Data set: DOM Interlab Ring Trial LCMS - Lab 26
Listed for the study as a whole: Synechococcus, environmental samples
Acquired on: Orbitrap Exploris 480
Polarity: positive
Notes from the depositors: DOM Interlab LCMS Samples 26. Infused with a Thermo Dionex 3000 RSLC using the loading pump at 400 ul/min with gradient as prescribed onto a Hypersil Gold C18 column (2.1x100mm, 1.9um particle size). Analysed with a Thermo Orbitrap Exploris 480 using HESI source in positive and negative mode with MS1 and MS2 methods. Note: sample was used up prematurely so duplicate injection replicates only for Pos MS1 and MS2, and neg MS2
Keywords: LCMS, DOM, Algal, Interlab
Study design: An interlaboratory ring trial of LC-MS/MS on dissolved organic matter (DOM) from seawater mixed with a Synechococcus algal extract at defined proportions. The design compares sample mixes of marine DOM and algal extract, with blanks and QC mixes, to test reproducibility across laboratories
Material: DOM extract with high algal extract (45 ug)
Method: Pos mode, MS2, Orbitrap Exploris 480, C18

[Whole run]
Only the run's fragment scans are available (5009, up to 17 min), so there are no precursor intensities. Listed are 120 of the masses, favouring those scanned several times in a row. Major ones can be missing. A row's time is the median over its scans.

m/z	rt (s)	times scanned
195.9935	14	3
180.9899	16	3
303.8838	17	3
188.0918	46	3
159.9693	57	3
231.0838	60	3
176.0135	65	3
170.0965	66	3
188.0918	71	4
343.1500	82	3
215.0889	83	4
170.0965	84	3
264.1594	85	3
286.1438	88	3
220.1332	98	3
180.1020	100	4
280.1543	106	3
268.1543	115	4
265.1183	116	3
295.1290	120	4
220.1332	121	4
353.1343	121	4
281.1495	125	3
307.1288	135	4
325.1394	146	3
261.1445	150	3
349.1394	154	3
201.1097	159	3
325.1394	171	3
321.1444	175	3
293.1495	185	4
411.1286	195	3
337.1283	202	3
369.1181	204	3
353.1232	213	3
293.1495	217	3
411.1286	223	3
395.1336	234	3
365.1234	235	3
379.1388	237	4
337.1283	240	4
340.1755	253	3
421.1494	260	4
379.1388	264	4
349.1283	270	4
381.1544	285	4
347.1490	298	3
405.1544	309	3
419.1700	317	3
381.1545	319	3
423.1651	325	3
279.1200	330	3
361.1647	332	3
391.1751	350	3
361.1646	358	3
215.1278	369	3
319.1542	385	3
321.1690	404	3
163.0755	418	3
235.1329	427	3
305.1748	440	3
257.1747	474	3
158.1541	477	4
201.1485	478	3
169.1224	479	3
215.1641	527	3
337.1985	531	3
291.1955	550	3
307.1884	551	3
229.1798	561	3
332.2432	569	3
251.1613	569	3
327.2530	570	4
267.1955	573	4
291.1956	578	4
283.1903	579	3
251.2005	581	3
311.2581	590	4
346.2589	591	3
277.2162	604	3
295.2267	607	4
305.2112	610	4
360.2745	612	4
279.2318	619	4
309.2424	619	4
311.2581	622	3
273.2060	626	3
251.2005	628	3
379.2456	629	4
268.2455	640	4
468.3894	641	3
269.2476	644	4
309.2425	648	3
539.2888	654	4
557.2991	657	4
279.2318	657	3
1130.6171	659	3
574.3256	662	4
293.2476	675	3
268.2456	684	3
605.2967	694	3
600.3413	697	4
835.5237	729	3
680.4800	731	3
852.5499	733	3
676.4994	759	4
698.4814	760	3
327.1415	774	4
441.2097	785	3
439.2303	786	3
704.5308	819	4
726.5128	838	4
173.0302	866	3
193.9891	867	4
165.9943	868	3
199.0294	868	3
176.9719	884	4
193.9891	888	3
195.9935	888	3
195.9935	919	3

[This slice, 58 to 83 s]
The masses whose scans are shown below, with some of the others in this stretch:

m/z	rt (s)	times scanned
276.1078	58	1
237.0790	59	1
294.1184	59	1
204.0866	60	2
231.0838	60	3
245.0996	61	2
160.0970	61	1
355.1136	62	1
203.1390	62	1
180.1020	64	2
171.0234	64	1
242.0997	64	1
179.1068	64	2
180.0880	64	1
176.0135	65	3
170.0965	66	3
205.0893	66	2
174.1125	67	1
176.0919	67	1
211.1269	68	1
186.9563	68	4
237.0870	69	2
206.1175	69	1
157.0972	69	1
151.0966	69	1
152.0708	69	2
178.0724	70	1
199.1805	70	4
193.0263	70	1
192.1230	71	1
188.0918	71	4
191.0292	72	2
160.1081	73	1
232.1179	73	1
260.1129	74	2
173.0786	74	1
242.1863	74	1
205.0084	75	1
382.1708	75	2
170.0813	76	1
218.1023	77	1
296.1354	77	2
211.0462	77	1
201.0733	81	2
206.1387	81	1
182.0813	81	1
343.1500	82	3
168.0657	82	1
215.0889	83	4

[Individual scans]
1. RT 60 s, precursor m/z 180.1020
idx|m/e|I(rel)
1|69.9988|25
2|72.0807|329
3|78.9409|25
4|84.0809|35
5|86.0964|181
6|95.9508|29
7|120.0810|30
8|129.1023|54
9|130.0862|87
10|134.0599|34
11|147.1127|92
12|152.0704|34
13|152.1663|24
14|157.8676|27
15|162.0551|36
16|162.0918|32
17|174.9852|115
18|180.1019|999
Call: Ion formula C10H14NO2+; adduct and structure open.
Assigned peaks: 72.0807 C4H10N+; 84.0809 C5H10N+ loss of C5H4O2; 120.0810 C8H10N+ loss of C2H4O2; 130.0862 C6H12NO2+ loss of C4H2; 134.0599 C8H8NO+ loss of C2H6O; 152.0704 C8H10NO2+ loss of C2H4; 162.0918 C10H12NO+ loss of H2O; 180.1019 C10H14NO2+ precursor

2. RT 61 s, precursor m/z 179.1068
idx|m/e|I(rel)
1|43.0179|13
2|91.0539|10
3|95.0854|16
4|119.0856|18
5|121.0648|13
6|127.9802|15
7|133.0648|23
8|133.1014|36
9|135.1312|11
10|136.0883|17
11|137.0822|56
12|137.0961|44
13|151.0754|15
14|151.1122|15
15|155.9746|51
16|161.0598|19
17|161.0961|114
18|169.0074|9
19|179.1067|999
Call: Ion formula C11H15O2+; adduct and structure open.
Assigned peaks: 43.0179 C2H3O+; 91.0539 C7H7+ loss of C4H8O2; 95.0854 C7H11+ loss of C4H4O2; 119.0856 C9H11+ loss of C2H4O2; 121.0648 C8H9O+ loss of C3H6O; 133.0648 C9H9O+ loss of C2H6O; 133.1014 C10H13+ loss of CH2O2; 136.0883 C9H12O+•; 137.0961 C9H13O+ loss of C2H2O; 151.0754 C9H11O2+ loss of C2H4; 151.1122 C10H15O+ loss of CO; 161.0961 C11H13O+ loss of H2O; 179.1067 C11H15O2+ precursor

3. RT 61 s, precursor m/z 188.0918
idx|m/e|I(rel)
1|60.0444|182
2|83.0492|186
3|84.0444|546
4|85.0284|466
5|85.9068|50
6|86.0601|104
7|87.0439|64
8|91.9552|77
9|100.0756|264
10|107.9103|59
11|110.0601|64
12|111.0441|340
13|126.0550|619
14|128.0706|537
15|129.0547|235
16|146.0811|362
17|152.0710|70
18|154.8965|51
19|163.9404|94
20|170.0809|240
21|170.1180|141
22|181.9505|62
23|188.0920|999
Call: Ion formula C8H14NO4+; adduct and structure open.
Assigned peaks: 60.0444 C2H6NO+; 83.0492 C5H7O+; 84.0444 C4H6NO+; 85.0284 C4H5O2+; 86.0601 C4H8NO+; 87.0439 C4H7O2+; 100.0756 C5H10NO+ loss of C3H4O3; 110.0601 C6H8NO+ loss of C2H6O3; 111.0441 C6H7O2+ loss of C2H7NO2; 126.0550 C6H8NO2+ loss of C2H6O2; 128.0706 C6H10NO2+ loss of C2H4O2; 129.0547 C6H9O3+ loss of C2H5NO; 146.0811 C6H12NO3+ loss of C2H2O; 152.0710 C8H10NO2+ loss of 2 H2O; 170.0809 C8H12NO3+ loss of H2O; 188.0920 C8H14NO4+ precursor

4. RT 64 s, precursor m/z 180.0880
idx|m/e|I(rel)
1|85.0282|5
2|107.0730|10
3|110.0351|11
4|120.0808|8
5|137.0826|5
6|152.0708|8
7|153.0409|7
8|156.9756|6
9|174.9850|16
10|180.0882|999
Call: C7H10N5O+; most likely C7H9N5O as [M+H]+. No structure assigned.

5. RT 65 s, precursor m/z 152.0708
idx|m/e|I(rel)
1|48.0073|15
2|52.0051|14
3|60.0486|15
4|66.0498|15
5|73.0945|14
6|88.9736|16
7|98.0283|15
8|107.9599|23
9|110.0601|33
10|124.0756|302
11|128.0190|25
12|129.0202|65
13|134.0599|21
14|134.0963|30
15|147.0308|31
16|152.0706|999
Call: Ion formula C8H10NO2+; adduct and structure open. Another ion of the same compound would help confirm this.
Assigned peaks: 110.0601 C6H8NO+ loss of C2H2O; 124.0756 C7H10NO+ loss of CO; 134.0599 C8H8NO+ loss of H2O; 152.0706 C8H10NO2+ precursor

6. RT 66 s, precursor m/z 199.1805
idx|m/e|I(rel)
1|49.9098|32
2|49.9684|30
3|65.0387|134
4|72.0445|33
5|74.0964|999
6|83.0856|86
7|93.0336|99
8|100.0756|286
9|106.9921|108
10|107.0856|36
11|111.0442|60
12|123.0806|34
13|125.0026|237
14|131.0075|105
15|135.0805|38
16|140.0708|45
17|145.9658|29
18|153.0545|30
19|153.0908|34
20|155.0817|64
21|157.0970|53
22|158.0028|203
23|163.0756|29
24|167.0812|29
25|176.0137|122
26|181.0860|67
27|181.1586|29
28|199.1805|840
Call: C11H23N2O+; most likely C11H22N2O as [M+H]+. No structure assigned.
Assigned peaks: 65.0387 C5H5+; 74.0964 C4H12N+; 83.0856 C6H11+; 93.0336 C6H5O+; 100.0756 C5H10NO+ loss of C6H13N; 199.1805 C11H23N2O+ precursor
Structure candidates for C11H22N2O [M+H]+, most likely first: 0.45 3-cyclohexyl-1,1-diethylurea, CCN(CC)C(=O)NC1CCCCC1; 0.55 none of these

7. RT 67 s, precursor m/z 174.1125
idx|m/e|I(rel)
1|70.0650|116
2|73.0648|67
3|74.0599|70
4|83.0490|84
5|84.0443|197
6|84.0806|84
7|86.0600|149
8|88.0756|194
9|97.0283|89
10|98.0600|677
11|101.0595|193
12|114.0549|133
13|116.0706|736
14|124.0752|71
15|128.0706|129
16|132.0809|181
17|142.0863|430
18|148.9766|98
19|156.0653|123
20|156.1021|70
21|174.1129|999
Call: Ion formula C8H16NO3+; adduct and structure open.
Assigned peaks: 70.0650 C4H8N+; 73.0648 C4H9O+; 74.0599 C3H8NO+; 83.0490 C5H7O+ loss of C3H9NO2; 84.0443 C4H6NO+ loss of C4H10O2; 84.0806 C5H10N+ loss of C3H6O3; 86.0600 C4H8NO+ loss of C4H8O2; 88.0756 C4H10NO+ loss of C4H6O2; 97.0283 C5H5O2+; 98.0600 C5H8NO+ loss of C3H8O2; 101.0595 C5H9O2+ loss of C3H7NO; 114.0549 C5H8NO2+ loss of C3H8O; 116.0706 C5H10NO2+ loss of C3H6O; 124.0752 C7H10NO+; 128.0706 C6H10NO2+ loss of C2H6O; 142.0863 C7H12NO2+ loss of CH4O; 156.1021 C8H14NO2+ loss of H2O; 174.1129 C8H16NO3+ precursor

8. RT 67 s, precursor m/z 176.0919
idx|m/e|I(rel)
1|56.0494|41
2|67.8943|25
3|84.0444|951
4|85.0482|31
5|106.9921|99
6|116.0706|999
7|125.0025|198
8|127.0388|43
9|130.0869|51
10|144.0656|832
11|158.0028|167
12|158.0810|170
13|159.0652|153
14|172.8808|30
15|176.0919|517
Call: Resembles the [M+H]+ spectrum of Glutamic acid gamma methyl ester (COC(=O)CCC(N)C(=O)O, m/z 162.0761); the precursor differs by +CH2. Formula C7H13NO4, [M+H]+. Suggests one more CH2 (methylated form or homolog). The formula is firmer than the structure.
Assigned peaks: 56.0494 C3H6N+; 84.0444 C4H6NO+ loss of C3H8O3; 116.0706 C5H10NO2+ loss of C2H4O2; 127.0388 C6H7O3+; 130.0869 C6H12NO2+ loss of CH2O2; 144.0656 C6H10NO3+ loss of CH4O; 158.0810 C7H12NO3+ loss of H2O; 159.0652 C7H11O4+ loss of NH3; 176.0919 C7H14NO4+ precursor

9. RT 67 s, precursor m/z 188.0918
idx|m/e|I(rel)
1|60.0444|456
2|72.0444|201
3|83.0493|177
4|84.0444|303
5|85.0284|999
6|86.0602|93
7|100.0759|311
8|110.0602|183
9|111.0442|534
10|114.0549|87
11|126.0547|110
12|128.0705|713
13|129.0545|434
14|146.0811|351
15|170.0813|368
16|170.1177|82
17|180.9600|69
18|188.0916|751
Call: Ion formula C8H14NO4+; adduct and structure open.
Assigned peaks: 60.0444 C2H6NO+; 72.0444 C3H6NO+; 83.0493 C5H7O+; 84.0444 C4H6NO+; 85.0284 C4H5O2+; 86.0602 C4H8NO+; 100.0759 C5H10NO+ loss of C3H4O3; 110.0602 C6H8NO+ loss of C2H6O3; 111.0442 C6H7O2+ loss of C2H7NO2; 114.0549 C5H8NO2+ loss of C3H6O2; 126.0547 C6H8NO2+ loss of C2H6O2; 128.0705 C6H10NO2+ loss of C2H4O2; 129.0545 C6H9O3+ loss of C2H5NO; 146.0811 C6H12NO3+ loss of C2H2O; 170.0813 C8H12NO3+ loss of H2O; 188.0916 C8H14NO4+ precursor

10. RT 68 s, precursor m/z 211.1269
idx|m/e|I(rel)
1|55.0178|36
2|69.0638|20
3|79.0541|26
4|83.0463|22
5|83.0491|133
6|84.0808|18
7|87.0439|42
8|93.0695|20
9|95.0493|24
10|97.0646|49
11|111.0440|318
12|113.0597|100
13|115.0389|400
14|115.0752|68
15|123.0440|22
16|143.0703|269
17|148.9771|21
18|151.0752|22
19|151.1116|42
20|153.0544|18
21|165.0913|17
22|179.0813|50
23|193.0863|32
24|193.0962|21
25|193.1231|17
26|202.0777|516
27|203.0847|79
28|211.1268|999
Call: Low-mass fragments fit 79.0541 C6H7+.

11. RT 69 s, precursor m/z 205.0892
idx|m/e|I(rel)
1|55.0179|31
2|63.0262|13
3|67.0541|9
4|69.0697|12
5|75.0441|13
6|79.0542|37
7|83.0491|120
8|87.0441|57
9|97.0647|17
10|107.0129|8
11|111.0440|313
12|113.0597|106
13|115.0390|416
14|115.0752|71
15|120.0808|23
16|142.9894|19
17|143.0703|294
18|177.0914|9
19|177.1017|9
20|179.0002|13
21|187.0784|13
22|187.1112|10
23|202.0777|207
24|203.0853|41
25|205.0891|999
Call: Best ion formula, uncertain: C9H17O3S+.
Assigned peaks: 55.0179 C3H3O+; 79.0542 C6H7+; 83.0491 C5H7O+; 87.0441 C4H7O2+; 97.0647 C6H9O+; 111.0440 C6H7O2+; 113.0597 C6H9O2+ loss of C3H8OS; 115.0390 C5H7O3+ loss of C4H10S; 115.0752 C6H11O2+ loss of C3H6OS; 143.0703 C7H11O3+ loss of C2H6S

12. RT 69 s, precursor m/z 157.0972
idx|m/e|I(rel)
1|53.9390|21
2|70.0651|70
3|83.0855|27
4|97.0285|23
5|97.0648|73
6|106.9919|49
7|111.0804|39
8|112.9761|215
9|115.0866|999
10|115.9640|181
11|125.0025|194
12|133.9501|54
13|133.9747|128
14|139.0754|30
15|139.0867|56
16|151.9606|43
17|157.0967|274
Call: C7H13N2O2+; most likely C7H12N2O2 as [M+H]+. No structure assigned.
Assigned peaks: 70.0651 C4H8N+ loss of C3H5NO2; 97.0648 C6H9O+ loss of CH4N2O; 115.0866 C5H11N2O+ loss of C2H2O; 139.0867 C7H11N2O+ loss of H2O; 157.0967 C7H13N2O2+ precursor
Structure candidates for C7H12N2O2 [M+H]+, most likely first: 0.10 CC(=O)NC1CCCNC1=O; 0.90 none of these

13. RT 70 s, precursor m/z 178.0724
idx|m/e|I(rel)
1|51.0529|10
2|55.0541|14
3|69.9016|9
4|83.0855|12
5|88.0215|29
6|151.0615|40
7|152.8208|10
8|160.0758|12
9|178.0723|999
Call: Neutral losses: HCN to 151.0615. Low-mass fragments fit 151.0615 C6H7N4O+, 55.0541 C4H7+.

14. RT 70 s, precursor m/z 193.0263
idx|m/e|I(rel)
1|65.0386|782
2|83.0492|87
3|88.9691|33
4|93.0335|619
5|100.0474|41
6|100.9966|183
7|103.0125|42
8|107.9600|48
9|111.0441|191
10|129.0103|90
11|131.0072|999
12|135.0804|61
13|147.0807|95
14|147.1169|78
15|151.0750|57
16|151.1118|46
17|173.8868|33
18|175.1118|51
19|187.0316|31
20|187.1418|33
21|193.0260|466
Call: Low-mass fragments fit 111.0441 C6H7O2+, 93.0335 C6H5O+, 83.0492 C5H7O+, 65.0386 C5H5+.

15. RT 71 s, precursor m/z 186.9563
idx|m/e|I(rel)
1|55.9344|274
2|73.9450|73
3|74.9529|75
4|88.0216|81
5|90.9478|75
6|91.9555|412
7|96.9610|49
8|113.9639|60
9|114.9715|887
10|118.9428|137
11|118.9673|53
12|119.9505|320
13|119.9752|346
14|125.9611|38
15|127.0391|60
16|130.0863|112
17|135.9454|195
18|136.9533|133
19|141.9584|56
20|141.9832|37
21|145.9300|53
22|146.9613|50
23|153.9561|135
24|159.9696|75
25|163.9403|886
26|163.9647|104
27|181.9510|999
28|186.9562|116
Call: Reads as inorganic or metal-containing ion.

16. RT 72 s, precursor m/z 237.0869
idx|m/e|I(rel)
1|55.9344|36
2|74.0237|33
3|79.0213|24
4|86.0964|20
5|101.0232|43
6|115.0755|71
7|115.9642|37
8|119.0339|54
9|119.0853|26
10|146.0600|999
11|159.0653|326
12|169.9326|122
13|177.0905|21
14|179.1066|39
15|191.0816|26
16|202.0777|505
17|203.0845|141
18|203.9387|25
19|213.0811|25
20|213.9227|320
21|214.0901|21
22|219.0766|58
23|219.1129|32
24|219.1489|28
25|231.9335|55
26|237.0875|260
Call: Best ion formula, uncertain: C11H13N2O4+. The call may need more than this one scan.
Assigned peaks: 101.0232 C4H5O3+; 119.0339 C4H7O4+; 146.0600 C9H8NO+ loss of C2H5NO3; 159.0653 C7H11O4+ loss of C4H2N2; 219.0766 C11H11N2O3+ loss of H2O; 237.0875 C11H13N2O4+ precursor
Structure candidates for C11H12N2O4 [M+H]+, most likely first: 0.10 3-(3-hydroxy-2-oxo-2,3-dihydro-1H-indol-3-yl)-alanine, NC(CC1(O)C(=O)Nc2ccccc21)C(=O)O; 0.90 none of these

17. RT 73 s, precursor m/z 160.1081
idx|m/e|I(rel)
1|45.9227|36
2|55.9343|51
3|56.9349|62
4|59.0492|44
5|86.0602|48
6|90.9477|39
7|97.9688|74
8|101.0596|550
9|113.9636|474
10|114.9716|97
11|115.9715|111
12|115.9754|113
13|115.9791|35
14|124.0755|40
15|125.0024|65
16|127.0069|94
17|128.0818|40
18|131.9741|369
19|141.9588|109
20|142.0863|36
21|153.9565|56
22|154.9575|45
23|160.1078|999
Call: Best ion formula, uncertain: C6H14N3O2+. The call may need more than this one scan.

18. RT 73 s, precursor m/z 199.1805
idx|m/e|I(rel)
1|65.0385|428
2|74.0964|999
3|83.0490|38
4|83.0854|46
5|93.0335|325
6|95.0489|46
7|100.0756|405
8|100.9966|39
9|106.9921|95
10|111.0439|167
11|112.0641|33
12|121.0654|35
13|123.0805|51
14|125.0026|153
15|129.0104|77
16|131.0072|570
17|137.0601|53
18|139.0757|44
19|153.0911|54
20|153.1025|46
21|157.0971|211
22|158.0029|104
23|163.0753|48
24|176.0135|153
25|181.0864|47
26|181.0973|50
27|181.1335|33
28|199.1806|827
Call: Best ion formula, uncertain: C11H23N2O+.
Assigned peaks: 65.0385 C5H5+; 74.0964 C4H12N+; 83.0854 C6H11+; 93.0335 C6H5O+; 95.0489 C6H7O+; 100.0756 C5H10NO+ loss of C6H13N; 199.1806 C11H23N2O+ precursor
Structure candidates for C11H22N2O [M+H]+, most likely first: 0.18 3-cyclohexyl-1,1-diethylurea, CCN(CC)C(=O)NC1CCCCC1; 0.82 none of these

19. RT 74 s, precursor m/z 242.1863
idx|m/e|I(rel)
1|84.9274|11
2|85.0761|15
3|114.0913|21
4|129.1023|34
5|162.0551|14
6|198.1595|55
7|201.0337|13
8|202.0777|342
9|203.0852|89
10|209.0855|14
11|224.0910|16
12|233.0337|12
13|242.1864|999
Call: Low-mass fragments fit 129.1023 C6H13N2O+, 114.0913 C6H12NO+.

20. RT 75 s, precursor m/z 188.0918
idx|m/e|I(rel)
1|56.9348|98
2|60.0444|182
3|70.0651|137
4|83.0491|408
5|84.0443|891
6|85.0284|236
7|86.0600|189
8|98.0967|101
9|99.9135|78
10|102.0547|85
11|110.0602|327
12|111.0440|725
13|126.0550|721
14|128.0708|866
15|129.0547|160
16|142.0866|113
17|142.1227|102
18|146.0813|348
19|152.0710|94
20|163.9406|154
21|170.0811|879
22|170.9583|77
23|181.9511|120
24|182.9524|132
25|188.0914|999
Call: Ion formula C8H14NO4+; adduct and structure open.
Assigned peaks: 60.0444 C2H6NO+; 70.0651 C4H8N+; 83.0491 C5H7O+; 84.0443 C4H6NO+; 85.0284 C4H5O2+; 86.0600 C4H8NO+; 98.0967 C6H12N+ loss of C2H2O4; 102.0547 C4H8NO2+ loss of C4H6O2; 110.0602 C6H8NO+ loss of C2H6O3; 111.0440 C6H7O2+ loss of C2H7NO2; 126.0550 C6H8NO2+ loss of C2H6O2; 128.0708 C6H10NO2+ loss of C2H4O2; 129.0547 C6H9O3+ loss of C2H5NO; 142.0866 C7H12NO2+ loss of CH2O2; 146.0813 C6H12NO3+ loss of C2H2O; 152.0710 C8H10NO2+ loss of 2 H2O; 170.0811 C8H12NO3+ loss of H2O; 188.0914 C8H14NO4+ precursor

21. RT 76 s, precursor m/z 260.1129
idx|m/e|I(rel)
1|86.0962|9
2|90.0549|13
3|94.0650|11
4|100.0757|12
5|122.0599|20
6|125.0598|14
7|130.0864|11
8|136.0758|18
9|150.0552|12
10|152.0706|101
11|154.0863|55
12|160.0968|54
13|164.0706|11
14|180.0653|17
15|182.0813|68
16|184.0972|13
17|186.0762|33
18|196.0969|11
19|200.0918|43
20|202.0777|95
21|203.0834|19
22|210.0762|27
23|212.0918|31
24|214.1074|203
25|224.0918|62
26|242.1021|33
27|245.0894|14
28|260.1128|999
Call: C11H18NO6+; most likely C11H17NO6 as [M+H]+. No structure assigned.
Assigned peaks: 86.0962 C5H12N+; 90.0549 C3H8NO2+; 94.0650 C6H8N+; 100.0757 C5H10NO+; 122.0599 C7H8NO+; 125.0598 C7H9O2+; 130.0864 C6H12NO2+; 136.0758 C8H10NO+; 150.0552 C8H8NO2+; 152.0706 C8H10NO2+; 154.0863 C8H12NO2+; 160.0968 C7H14NO3+; 164.0706 C9H10NO2+; 180.0653 C9H10NO3+; 182.0813 C9H12NO3+ loss of C2H6O3; 184.0972 C9H14NO3+ loss of C2H4O3; 186.0762 C8H12NO4+ loss of C3H6O2; 196.0969 C10H14NO3+ loss of CH2O2 + H2O; 200.0918 C9H14NO4+ loss of C2H4O2; 210.0762 C10H12NO4+; 212.0918 C10H14NO4+ loss of CH4O2; 214.1074 C10H16NO4+ loss of CH2O2; 224.0918 C11H14NO4+ loss of 2 H2O; 242.1021 C11H16NO5+ loss of H2O; 260.1128 C11H18NO6+ precursor

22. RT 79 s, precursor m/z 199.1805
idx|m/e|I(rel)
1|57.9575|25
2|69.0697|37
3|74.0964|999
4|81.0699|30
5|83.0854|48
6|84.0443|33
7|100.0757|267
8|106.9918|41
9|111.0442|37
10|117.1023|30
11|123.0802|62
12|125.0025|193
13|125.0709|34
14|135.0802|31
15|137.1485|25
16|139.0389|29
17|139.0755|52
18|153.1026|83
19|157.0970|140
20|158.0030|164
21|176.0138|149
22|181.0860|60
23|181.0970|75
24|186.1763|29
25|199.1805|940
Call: C11H23N2O+; most likely C11H22N2O as [M+H]+. No structure assigned.
Assigned peaks: 74.0964 C4H12N+; 83.0854 C6H11+; 100.0757 C5H10NO+ loss of C6H13N; 199.1805 C11H23N2O+ precursor
Structure candidates for C11H22N2O [M+H]+, most likely first: 0.46 3-cyclohexyl-1,1-diethylurea, CCN(CC)C(=O)NC1CCCCC1; 0.54 none of these

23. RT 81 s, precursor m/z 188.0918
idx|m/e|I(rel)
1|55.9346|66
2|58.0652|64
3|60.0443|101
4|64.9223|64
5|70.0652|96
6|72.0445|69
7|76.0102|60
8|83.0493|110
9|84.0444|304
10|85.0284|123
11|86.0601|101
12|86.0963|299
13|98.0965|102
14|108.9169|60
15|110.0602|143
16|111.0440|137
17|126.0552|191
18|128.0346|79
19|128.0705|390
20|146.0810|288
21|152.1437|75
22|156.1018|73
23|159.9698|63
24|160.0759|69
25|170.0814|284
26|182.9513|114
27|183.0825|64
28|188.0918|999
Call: Ion formula C8H14NO4+; adduct and structure open.
Assigned peaks: 58.0652 C3H8N+; 60.0443 C2H6NO+; 70.0652 C4H8N+; 72.0445 C3H6NO+; 83.0493 C5H7O+; 84.0444 C4H6NO+; 85.0284 C4H5O2+; 86.0601 C4H8NO+; 86.0963 C5H12N+; 98.0965 C6H12N+ loss of C2H2O4; 110.0602 C6H8NO+ loss of C2H6O3; 111.0440 C6H7O2+ loss of C2H7NO2; 126.0552 C6H8NO2+ loss of C2H6O2; 128.0346 C5H6NO3+ loss of C3H8O; 128.0705 C6H10NO2+ loss of C2H4O2; 146.0810 C6H12NO3+ loss of C2H2O; 170.0814 C8H12NO3+ loss of H2O; 188.0918 C8H14NO4+ precursor

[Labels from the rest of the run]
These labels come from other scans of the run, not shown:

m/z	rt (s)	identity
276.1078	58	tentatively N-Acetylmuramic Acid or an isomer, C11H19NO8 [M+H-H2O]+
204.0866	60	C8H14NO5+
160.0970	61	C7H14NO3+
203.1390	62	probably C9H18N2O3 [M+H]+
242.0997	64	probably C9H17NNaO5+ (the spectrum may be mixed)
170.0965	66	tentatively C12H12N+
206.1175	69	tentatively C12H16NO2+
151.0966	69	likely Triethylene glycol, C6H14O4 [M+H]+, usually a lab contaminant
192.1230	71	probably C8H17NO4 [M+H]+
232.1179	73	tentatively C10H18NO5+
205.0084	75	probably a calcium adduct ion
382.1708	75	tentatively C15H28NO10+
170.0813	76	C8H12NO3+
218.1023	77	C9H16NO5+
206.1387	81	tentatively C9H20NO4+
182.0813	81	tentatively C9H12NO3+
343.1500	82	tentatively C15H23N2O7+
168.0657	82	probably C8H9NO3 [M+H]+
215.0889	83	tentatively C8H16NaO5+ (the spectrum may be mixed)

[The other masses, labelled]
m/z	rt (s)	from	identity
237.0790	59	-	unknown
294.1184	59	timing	probably [M+H]+ of the molecule that gives 276.1078 (tentatively N-Acetylmuramic Acid or an isomer)
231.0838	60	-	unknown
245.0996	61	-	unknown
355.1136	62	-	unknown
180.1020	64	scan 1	C10H14NO2+
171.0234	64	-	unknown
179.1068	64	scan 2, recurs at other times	C11H15O2+ (perhaps background, or a peak's tail)
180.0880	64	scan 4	probably C7H9N5O [M+H]+
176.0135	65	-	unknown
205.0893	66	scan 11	tentatively C9H17O3S+
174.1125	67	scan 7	C8H16NO3+
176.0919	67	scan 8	probably C7H13NO4 [M+H]+
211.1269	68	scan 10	unknown
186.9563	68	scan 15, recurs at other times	probably an inorganic or metal-containing ion (perhaps background, or a peak's tail)
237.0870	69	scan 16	tentatively C11H13N2O4+
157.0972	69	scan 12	probably C7H12N2O2 [M+H]+
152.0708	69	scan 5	probably C8H10NO2+
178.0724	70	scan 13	unknown
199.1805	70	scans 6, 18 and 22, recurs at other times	probably C11H22N2O [M+H]+ (perhaps background, or a peak's tail)
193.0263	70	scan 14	unknown
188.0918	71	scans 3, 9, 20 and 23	C8H14NO4+
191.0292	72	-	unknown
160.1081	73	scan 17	tentatively C6H14N3O2+
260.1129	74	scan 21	probably C11H17NO6 [M+H]+
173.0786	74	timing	probably [M+Na]+ of the molecule that gives 151.0966 (likely Triethylene glycol), usually a lab contaminant
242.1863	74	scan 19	unknown
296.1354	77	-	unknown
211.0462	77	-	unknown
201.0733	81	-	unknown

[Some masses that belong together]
- At 58 s, 2 masses probably come from one molecule, tentatively N-Acetylmuramic Acid or an isomer (C11H19NO8): 276.1078 [M+H-H2O]+ and 294.1184 [M+H]+.
- At 69 s, 2 masses probably come from one molecule, likely Triethylene glycol (C6H14O4), usually a lab contaminant: 151.0966 [M+H]+ and 173.0786 [M+Na]+.